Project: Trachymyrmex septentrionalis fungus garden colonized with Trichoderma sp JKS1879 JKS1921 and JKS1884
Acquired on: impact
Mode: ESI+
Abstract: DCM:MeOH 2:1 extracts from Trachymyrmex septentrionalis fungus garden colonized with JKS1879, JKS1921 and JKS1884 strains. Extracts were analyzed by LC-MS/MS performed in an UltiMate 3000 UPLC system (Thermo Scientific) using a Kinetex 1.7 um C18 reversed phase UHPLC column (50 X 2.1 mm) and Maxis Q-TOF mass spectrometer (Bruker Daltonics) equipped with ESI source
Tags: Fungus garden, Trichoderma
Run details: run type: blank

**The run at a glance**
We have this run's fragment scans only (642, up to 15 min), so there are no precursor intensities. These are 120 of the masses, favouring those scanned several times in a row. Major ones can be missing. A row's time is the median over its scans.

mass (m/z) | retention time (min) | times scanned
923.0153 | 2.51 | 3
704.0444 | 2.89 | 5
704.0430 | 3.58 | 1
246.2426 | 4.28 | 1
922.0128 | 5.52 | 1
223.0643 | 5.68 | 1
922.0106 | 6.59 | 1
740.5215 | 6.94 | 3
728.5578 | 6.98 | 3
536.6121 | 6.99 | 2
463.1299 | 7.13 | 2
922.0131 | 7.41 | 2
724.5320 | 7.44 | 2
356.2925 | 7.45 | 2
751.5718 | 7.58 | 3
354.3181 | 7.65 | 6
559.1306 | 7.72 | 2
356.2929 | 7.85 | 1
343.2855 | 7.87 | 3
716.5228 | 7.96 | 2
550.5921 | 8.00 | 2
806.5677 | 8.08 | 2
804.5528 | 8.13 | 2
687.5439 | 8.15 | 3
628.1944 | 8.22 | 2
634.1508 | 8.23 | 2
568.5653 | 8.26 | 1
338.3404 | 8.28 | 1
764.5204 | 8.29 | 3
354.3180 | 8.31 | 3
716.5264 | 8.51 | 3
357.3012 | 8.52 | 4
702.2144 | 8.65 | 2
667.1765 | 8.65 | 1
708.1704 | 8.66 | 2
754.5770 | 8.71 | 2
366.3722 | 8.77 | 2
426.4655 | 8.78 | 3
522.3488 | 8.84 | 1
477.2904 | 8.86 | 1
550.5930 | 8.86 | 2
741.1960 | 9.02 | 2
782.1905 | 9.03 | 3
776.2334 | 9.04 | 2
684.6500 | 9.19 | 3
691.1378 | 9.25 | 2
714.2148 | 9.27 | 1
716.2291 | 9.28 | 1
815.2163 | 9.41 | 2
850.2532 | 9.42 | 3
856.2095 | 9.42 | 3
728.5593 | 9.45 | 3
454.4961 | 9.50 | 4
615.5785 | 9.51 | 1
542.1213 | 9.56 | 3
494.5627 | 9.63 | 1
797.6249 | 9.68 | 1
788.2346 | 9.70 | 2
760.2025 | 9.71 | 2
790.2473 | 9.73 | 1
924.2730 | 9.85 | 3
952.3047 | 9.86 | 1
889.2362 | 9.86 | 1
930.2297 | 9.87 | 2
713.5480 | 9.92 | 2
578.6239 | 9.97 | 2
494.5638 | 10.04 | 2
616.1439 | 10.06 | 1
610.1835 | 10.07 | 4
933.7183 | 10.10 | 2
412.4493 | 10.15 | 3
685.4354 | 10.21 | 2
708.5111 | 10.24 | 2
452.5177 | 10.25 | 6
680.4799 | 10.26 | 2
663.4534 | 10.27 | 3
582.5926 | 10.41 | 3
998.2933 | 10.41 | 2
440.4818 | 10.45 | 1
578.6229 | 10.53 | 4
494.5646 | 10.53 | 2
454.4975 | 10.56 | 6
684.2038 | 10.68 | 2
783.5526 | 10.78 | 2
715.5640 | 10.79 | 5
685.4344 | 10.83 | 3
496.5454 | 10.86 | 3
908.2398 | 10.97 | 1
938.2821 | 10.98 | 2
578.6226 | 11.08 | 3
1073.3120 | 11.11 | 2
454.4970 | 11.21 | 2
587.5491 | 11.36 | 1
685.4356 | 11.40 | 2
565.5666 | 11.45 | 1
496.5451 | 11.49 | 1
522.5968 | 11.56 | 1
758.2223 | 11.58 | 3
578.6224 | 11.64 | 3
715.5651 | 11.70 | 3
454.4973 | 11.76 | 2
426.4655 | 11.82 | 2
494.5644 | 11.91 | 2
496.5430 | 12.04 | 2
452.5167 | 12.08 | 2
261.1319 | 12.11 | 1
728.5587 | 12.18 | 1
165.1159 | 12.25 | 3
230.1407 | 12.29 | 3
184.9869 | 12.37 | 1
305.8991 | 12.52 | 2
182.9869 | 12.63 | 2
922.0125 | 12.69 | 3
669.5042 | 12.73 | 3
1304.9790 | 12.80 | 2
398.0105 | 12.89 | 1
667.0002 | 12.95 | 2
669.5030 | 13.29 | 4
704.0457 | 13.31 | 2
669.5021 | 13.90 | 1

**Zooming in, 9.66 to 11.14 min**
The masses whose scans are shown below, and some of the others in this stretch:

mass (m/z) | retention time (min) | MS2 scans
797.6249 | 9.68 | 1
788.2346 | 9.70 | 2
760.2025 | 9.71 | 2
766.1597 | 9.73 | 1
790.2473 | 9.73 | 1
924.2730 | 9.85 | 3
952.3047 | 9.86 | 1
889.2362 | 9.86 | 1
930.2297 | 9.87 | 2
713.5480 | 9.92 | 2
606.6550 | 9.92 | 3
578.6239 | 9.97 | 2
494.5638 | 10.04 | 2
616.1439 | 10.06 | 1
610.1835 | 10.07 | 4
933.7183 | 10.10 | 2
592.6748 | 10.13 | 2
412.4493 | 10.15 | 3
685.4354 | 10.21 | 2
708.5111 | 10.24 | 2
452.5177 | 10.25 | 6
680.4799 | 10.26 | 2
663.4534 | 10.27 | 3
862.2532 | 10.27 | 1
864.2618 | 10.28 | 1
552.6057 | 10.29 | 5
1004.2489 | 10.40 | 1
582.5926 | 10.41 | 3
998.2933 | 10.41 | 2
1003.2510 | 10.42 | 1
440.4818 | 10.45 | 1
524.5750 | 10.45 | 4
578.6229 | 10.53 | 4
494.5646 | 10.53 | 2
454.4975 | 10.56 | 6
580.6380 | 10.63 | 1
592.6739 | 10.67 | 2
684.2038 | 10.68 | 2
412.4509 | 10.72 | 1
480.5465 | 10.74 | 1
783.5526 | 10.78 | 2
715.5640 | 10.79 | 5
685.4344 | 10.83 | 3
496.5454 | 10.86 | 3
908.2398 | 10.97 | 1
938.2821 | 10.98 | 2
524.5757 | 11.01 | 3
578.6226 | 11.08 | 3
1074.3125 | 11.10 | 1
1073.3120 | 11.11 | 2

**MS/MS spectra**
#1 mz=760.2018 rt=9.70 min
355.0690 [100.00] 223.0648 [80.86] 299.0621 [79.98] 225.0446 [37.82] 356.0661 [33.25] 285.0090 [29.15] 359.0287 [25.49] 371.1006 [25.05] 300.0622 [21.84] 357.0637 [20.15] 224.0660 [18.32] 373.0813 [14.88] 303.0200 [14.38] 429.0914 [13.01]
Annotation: Likely siloxane background ion. (p = 0.95)

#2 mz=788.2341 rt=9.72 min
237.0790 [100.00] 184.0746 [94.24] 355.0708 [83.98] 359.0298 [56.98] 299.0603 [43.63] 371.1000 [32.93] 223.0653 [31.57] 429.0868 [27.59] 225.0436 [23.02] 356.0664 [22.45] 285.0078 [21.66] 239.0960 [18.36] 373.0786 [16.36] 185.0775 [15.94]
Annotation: Likely siloxane background ion. This scan alone may not settle the call. (p = 0.93)

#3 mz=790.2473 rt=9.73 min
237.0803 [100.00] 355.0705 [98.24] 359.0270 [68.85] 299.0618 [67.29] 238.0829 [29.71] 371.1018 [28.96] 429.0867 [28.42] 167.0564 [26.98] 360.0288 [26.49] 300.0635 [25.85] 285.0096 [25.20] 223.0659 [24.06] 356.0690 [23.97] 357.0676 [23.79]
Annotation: Likely siloxane background ion. (p = 0.95)

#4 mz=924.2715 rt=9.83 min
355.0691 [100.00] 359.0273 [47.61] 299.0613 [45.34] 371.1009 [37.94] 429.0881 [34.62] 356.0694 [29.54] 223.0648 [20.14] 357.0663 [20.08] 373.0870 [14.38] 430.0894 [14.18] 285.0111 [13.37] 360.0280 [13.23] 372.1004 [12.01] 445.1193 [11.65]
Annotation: Likely siloxane background ion. (p = 0.95)

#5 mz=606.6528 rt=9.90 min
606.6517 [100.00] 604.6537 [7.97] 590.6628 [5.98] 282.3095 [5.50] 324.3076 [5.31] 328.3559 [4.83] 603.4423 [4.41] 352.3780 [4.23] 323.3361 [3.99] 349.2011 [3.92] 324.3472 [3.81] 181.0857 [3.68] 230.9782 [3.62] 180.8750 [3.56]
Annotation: Likely siloxane background ion. This scan alone may not settle the call. (p = 0.91)

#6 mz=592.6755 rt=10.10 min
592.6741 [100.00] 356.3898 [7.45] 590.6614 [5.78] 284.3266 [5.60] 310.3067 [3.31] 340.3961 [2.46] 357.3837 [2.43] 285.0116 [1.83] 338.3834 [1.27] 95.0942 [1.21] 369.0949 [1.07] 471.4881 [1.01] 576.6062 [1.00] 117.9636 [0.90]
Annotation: Ion formula C41H86N+; adduct and structure open. This scan alone may not settle the call.

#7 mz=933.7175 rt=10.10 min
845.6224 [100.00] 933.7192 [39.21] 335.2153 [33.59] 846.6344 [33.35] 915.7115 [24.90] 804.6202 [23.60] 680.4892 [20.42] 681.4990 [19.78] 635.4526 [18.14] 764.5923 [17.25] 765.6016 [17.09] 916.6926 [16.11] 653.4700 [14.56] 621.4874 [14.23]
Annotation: Losses from the precursor: NH3 to 916.6926, H2O to 915.7115. No confident formula. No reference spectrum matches.

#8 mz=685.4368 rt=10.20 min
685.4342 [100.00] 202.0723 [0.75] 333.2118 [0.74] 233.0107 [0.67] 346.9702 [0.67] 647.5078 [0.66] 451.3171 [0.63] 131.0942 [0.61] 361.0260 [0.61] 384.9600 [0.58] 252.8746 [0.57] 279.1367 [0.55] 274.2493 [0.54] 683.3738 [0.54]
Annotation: Ion formula C42H63NaO4P+; adduct and structure open. Another ion of the same compound would help confirm this.

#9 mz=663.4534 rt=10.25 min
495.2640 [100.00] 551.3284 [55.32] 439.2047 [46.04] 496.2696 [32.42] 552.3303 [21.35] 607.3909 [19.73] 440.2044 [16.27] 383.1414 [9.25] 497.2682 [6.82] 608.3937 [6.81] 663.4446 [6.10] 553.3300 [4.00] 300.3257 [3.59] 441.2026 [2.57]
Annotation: Tris(2,4-di-tert-butylphenyl)phosphate, C42H63O4P, [M+H]+, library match (level 2). SMILES CC(C)(C)c1ccc(OP(=O)(Oc2ccc(C(C)(C)C)cc2C(C)(C)C)Oc2ccc(C(C)(C)C)cc2C(C)(C)C)c(C(C)(C)C)c1 Isomers are not excluded. Compound class: Organic acids and derivatives / Organic phosphoric acids and derivatives.
Fragment ions: 383.1414 C22H24O4P+; 439.2047 C26H32O4P+; 551.3284 C34H48O4P+; 607.3909 C38H56O4P+ (loss of C4H8)

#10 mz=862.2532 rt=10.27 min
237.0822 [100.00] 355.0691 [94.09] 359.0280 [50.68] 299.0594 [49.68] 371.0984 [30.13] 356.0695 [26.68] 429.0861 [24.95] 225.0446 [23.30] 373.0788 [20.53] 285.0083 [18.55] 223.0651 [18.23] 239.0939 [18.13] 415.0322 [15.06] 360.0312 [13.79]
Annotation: Likely siloxane background ion. (p = 0.95)

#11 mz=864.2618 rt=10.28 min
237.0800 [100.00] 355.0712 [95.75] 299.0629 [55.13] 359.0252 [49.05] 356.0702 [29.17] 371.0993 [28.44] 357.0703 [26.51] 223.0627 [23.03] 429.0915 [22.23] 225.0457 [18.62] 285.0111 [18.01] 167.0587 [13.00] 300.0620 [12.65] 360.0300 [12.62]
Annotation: Likely siloxane background ion. (p = 0.95)

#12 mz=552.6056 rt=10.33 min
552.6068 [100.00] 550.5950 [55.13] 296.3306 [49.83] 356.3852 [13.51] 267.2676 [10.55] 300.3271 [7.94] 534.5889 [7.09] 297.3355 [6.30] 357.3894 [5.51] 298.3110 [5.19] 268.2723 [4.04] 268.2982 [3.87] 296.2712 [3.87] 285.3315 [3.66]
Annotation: Ion formula probably C37H78NO+.

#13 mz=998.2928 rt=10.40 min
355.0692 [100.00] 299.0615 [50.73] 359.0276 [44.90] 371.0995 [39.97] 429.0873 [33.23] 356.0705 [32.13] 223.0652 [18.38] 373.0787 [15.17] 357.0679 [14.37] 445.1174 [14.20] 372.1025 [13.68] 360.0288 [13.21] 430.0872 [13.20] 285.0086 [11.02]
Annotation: Likely siloxane background ion. (p = 0.95)

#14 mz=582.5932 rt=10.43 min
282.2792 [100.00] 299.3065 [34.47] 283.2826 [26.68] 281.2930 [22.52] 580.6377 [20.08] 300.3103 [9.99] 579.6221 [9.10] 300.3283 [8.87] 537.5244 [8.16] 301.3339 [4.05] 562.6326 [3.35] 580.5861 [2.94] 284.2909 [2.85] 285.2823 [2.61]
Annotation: [M+NH4]+ of C36H72N2O2; a weak lead is N-[2-(hexadecanoylamino)ethyl]octadecanamide, CCCCCCCCCCCCCCCCCC(=O)NCCNC(=O)CCCCCCCCCCCCCCC or something close to it. This scan alone may not settle the call. (p = 0.67).
Fragment ions: 282.2792 C18H36NO+; 299.3065 C18H39N2O+; 300.3283 C19H42NO+

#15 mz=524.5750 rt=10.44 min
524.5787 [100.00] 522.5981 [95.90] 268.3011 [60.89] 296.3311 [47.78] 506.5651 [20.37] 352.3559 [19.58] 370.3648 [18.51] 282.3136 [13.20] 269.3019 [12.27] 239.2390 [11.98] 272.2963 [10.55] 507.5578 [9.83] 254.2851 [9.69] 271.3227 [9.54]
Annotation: Ion C35H74NO+, likely [M+H]+ of C35H73NO; structure open.

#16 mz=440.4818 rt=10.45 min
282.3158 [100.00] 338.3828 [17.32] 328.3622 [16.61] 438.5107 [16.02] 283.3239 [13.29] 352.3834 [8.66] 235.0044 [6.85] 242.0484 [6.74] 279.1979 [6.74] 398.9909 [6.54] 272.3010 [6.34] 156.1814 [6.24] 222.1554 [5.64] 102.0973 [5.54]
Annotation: Ion formula probably C29H62NO+. (p = 0.81).
Fragment ions: 282.3158 C19H40N+

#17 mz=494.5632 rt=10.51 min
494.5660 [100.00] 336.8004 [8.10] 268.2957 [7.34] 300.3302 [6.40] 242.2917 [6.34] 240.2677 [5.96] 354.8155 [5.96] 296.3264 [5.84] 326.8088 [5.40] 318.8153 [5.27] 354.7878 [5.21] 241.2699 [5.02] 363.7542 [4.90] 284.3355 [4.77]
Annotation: Ion formula probably C34H72N+. This scan alone may not settle the call.

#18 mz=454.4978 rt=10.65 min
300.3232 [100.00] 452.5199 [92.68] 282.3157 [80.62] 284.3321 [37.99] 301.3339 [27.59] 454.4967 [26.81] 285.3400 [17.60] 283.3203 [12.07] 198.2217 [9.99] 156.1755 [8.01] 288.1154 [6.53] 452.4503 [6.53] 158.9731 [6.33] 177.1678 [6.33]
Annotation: Ion formula probably C30H64NO+. This scan alone may not settle the call.

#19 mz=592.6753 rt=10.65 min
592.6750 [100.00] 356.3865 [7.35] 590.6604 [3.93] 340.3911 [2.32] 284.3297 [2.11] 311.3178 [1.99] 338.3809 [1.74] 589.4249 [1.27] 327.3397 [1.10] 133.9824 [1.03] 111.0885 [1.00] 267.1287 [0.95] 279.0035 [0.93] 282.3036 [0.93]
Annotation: Ion formula C41H86N+; adduct and structure open. This scan alone may not settle the call.

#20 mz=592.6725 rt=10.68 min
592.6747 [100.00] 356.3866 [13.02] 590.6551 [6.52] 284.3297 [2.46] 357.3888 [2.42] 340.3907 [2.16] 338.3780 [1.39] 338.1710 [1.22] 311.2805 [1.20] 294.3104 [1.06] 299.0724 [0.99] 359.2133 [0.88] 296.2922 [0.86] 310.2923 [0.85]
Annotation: Ion formula C41H86N+; adduct and structure open. This scan alone may not settle the call.

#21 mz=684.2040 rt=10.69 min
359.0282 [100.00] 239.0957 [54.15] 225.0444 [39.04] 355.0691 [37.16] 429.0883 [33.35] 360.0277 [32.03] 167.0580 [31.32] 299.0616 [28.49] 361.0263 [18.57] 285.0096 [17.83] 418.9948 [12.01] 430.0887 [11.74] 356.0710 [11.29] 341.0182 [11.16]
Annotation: Likely siloxane background ion. (p = 0.95)

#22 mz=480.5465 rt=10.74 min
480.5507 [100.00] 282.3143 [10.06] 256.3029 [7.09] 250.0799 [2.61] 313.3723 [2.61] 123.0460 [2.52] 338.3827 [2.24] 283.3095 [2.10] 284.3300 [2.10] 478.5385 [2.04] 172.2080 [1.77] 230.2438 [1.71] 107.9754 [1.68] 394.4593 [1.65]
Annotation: Ion formula probably C33H70N+. This scan alone may not settle the call.

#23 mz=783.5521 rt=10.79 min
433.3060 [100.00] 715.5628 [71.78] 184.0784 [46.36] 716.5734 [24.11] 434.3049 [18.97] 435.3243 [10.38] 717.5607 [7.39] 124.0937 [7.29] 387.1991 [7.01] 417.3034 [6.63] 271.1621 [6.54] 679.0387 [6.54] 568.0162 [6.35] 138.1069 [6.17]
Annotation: Ion formula probably C44H80O9P+.

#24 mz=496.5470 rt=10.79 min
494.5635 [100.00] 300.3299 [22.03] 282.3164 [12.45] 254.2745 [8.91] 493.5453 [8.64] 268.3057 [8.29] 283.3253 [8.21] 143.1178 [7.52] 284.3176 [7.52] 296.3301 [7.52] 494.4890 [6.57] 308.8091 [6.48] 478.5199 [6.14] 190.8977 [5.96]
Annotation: Ion formula probably C33H70NO+. This scan alone may not settle the call.

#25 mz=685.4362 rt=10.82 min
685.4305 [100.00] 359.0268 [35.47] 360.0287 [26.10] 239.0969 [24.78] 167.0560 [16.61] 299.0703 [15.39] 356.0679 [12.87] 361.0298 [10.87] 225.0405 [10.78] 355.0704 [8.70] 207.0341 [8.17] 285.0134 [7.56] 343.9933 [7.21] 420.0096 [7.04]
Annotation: Likely siloxane background ion. This scan alone may not settle the call. (p = 0.93)

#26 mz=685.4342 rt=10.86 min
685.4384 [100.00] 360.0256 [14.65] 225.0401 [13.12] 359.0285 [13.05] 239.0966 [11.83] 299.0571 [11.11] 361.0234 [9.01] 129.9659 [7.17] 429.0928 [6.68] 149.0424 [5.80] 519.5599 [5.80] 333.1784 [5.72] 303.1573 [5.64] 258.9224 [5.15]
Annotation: Likely siloxane background ion. This scan alone may not settle the call. (p = 0.93)

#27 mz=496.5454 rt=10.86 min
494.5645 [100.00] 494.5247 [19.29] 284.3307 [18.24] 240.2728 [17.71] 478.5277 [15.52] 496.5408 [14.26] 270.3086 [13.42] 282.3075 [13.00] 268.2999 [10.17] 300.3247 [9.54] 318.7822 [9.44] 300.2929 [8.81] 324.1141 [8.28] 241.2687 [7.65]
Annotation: Ion formula C33H70NO+; adduct and structure open. This scan alone may not settle the call. Some main peaks are unassigned, so the spectrum may be mixed.

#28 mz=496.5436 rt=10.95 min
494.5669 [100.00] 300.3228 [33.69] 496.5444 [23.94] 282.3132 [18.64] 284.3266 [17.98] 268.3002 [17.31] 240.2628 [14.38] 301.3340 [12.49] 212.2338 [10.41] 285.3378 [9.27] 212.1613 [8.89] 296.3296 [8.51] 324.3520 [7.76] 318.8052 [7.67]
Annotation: Ion formula probably C33H70NO+. This scan alone may not settle the call. Some main peaks are unassigned, so the spectrum may be mixed.

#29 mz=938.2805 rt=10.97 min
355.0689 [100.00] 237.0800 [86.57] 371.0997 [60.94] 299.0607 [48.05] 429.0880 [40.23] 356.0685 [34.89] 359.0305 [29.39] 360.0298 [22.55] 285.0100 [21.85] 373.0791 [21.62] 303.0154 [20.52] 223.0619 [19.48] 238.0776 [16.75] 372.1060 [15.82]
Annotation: Likely siloxane background ion. (p = 0.95)

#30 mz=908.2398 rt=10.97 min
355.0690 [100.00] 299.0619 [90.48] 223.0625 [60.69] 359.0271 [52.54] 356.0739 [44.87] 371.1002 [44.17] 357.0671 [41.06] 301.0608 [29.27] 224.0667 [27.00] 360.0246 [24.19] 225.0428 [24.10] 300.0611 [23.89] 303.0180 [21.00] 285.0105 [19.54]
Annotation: Likely siloxane background ion. (p = 0.95)

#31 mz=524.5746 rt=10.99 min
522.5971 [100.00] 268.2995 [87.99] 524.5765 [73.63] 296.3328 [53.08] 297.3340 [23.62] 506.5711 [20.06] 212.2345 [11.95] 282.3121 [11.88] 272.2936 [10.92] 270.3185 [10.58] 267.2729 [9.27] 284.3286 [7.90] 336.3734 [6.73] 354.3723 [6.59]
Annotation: Ion C35H74NO+, likely [M+H]+ of C35H73NO; structure open. (p = 0.84).
Fragment ions: 268.2995 C18H38N+; 270.3185 C18H40N+; 296.3328 C20H42N+; 354.3723 C23H48NO+; 506.5711 C35H72N+ (loss of H2O); 524.5765 C35H74NO+ (precursor)

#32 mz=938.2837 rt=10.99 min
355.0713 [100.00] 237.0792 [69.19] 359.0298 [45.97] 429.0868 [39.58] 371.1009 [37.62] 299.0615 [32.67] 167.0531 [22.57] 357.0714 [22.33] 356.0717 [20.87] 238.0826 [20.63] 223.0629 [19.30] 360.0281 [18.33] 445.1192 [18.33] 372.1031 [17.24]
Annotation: Likely siloxane background ion. (p = 0.95)

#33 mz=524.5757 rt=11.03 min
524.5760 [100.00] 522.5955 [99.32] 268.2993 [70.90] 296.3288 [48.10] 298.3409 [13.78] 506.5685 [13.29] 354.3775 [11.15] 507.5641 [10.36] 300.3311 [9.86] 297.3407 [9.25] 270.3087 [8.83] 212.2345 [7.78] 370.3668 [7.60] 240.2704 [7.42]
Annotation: Ion C35H74NO+, likely [M+H]+ of C35H73NO; structure open.

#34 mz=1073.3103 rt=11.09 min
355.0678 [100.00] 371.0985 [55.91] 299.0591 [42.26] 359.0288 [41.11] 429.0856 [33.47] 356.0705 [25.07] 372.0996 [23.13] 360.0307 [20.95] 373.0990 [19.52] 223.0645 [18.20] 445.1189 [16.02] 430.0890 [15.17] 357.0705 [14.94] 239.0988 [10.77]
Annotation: Likely siloxane background ion. (p = 0.95)

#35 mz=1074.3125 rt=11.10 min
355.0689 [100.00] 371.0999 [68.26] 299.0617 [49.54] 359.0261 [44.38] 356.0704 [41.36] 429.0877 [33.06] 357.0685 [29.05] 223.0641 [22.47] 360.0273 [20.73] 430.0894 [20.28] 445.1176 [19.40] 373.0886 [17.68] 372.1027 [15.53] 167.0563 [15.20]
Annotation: Likely siloxane background ion. (p = 0.95)

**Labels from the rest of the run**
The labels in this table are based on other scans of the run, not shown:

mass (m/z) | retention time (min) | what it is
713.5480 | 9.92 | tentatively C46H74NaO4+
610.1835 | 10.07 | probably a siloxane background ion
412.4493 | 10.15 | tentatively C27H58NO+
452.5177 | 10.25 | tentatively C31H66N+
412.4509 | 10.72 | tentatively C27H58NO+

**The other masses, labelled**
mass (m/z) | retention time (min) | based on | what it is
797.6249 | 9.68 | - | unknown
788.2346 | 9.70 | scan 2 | probably a siloxane background ion
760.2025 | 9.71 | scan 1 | probably a siloxane background ion
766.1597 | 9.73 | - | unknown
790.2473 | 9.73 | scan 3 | probably a siloxane background ion
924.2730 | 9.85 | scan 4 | probably a siloxane background ion
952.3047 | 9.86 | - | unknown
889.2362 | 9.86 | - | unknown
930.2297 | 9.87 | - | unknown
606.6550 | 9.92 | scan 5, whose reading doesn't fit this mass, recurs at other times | unknown (perhaps background, or a peak's tail)
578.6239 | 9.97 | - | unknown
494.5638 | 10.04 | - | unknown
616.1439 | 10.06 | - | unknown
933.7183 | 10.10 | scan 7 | unknown
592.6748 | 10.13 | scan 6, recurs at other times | probably C41H86N+ (perhaps background, or a peak's tail)
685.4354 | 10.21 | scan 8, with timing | probably [M+Na]+ of the molecule that gives 663.4534 (putatively Tris(2,4-di-tert-butylphenyl)phosphate), usually a lab contaminant
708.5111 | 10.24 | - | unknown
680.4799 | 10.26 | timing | probably [M+NH4]+ of the molecule that gives 663.4534 (putatively Tris(2,4-di-tert-butylphenyl)phosphate), usually a lab contaminant
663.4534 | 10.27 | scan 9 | putatively Tris(2,4-di-tert-butylphenyl)phosphate, C42H63O4P [M+H]+, usually a lab contaminant
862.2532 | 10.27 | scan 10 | probably a siloxane background ion
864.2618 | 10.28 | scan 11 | probably a siloxane background ion
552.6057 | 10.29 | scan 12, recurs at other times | tentatively C37H78NO+ (perhaps background, or a peak's tail)
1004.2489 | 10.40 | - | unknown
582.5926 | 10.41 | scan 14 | tentatively N-[2-(hexadecanoylamino)ethyl]octadecanamide or an isomer, C36H72N2O2 [M+NH4]+, usually a lab contaminant
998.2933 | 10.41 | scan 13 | probably a siloxane background ion
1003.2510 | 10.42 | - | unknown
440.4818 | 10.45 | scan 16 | tentatively C29H62NO+
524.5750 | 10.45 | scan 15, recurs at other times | probably C35H73NO [M+H]+ (perhaps background, or a peak's tail)
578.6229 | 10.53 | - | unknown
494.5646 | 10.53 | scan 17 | tentatively C34H72N+
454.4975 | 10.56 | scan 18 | tentatively C30H64NO+
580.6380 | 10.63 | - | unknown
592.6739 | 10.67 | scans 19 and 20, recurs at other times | probably C41H86N+ (perhaps background, or a peak's tail)
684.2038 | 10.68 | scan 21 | probably a siloxane background ion
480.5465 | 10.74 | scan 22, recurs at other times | tentatively C33H70N+ (perhaps background, or a peak's tail)
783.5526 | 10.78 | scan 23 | tentatively C44H80O9P+
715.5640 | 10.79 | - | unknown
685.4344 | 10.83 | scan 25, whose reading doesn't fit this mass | unknown
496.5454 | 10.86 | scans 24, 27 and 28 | tentatively C33H70NO+
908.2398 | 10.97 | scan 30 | probably a siloxane background ion
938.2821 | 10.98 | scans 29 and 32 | probably a siloxane background ion
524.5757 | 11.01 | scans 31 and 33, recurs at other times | probably C35H73NO [M+H]+ (perhaps background, or a peak's tail)
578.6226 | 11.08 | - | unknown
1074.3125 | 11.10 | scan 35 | probably a siloxane background ion
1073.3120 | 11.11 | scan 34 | probably a siloxane background ion

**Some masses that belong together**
- At 10.27 min, 3 masses probably come from one molecule, putatively Tris(2,4-di-tert-butylphenyl)phosphate (C42H63O4P), usually a lab contaminant: 663.4534 [M+H]+, 685.4354 [M+Na]+ and 680.4799 [M+NH4]+.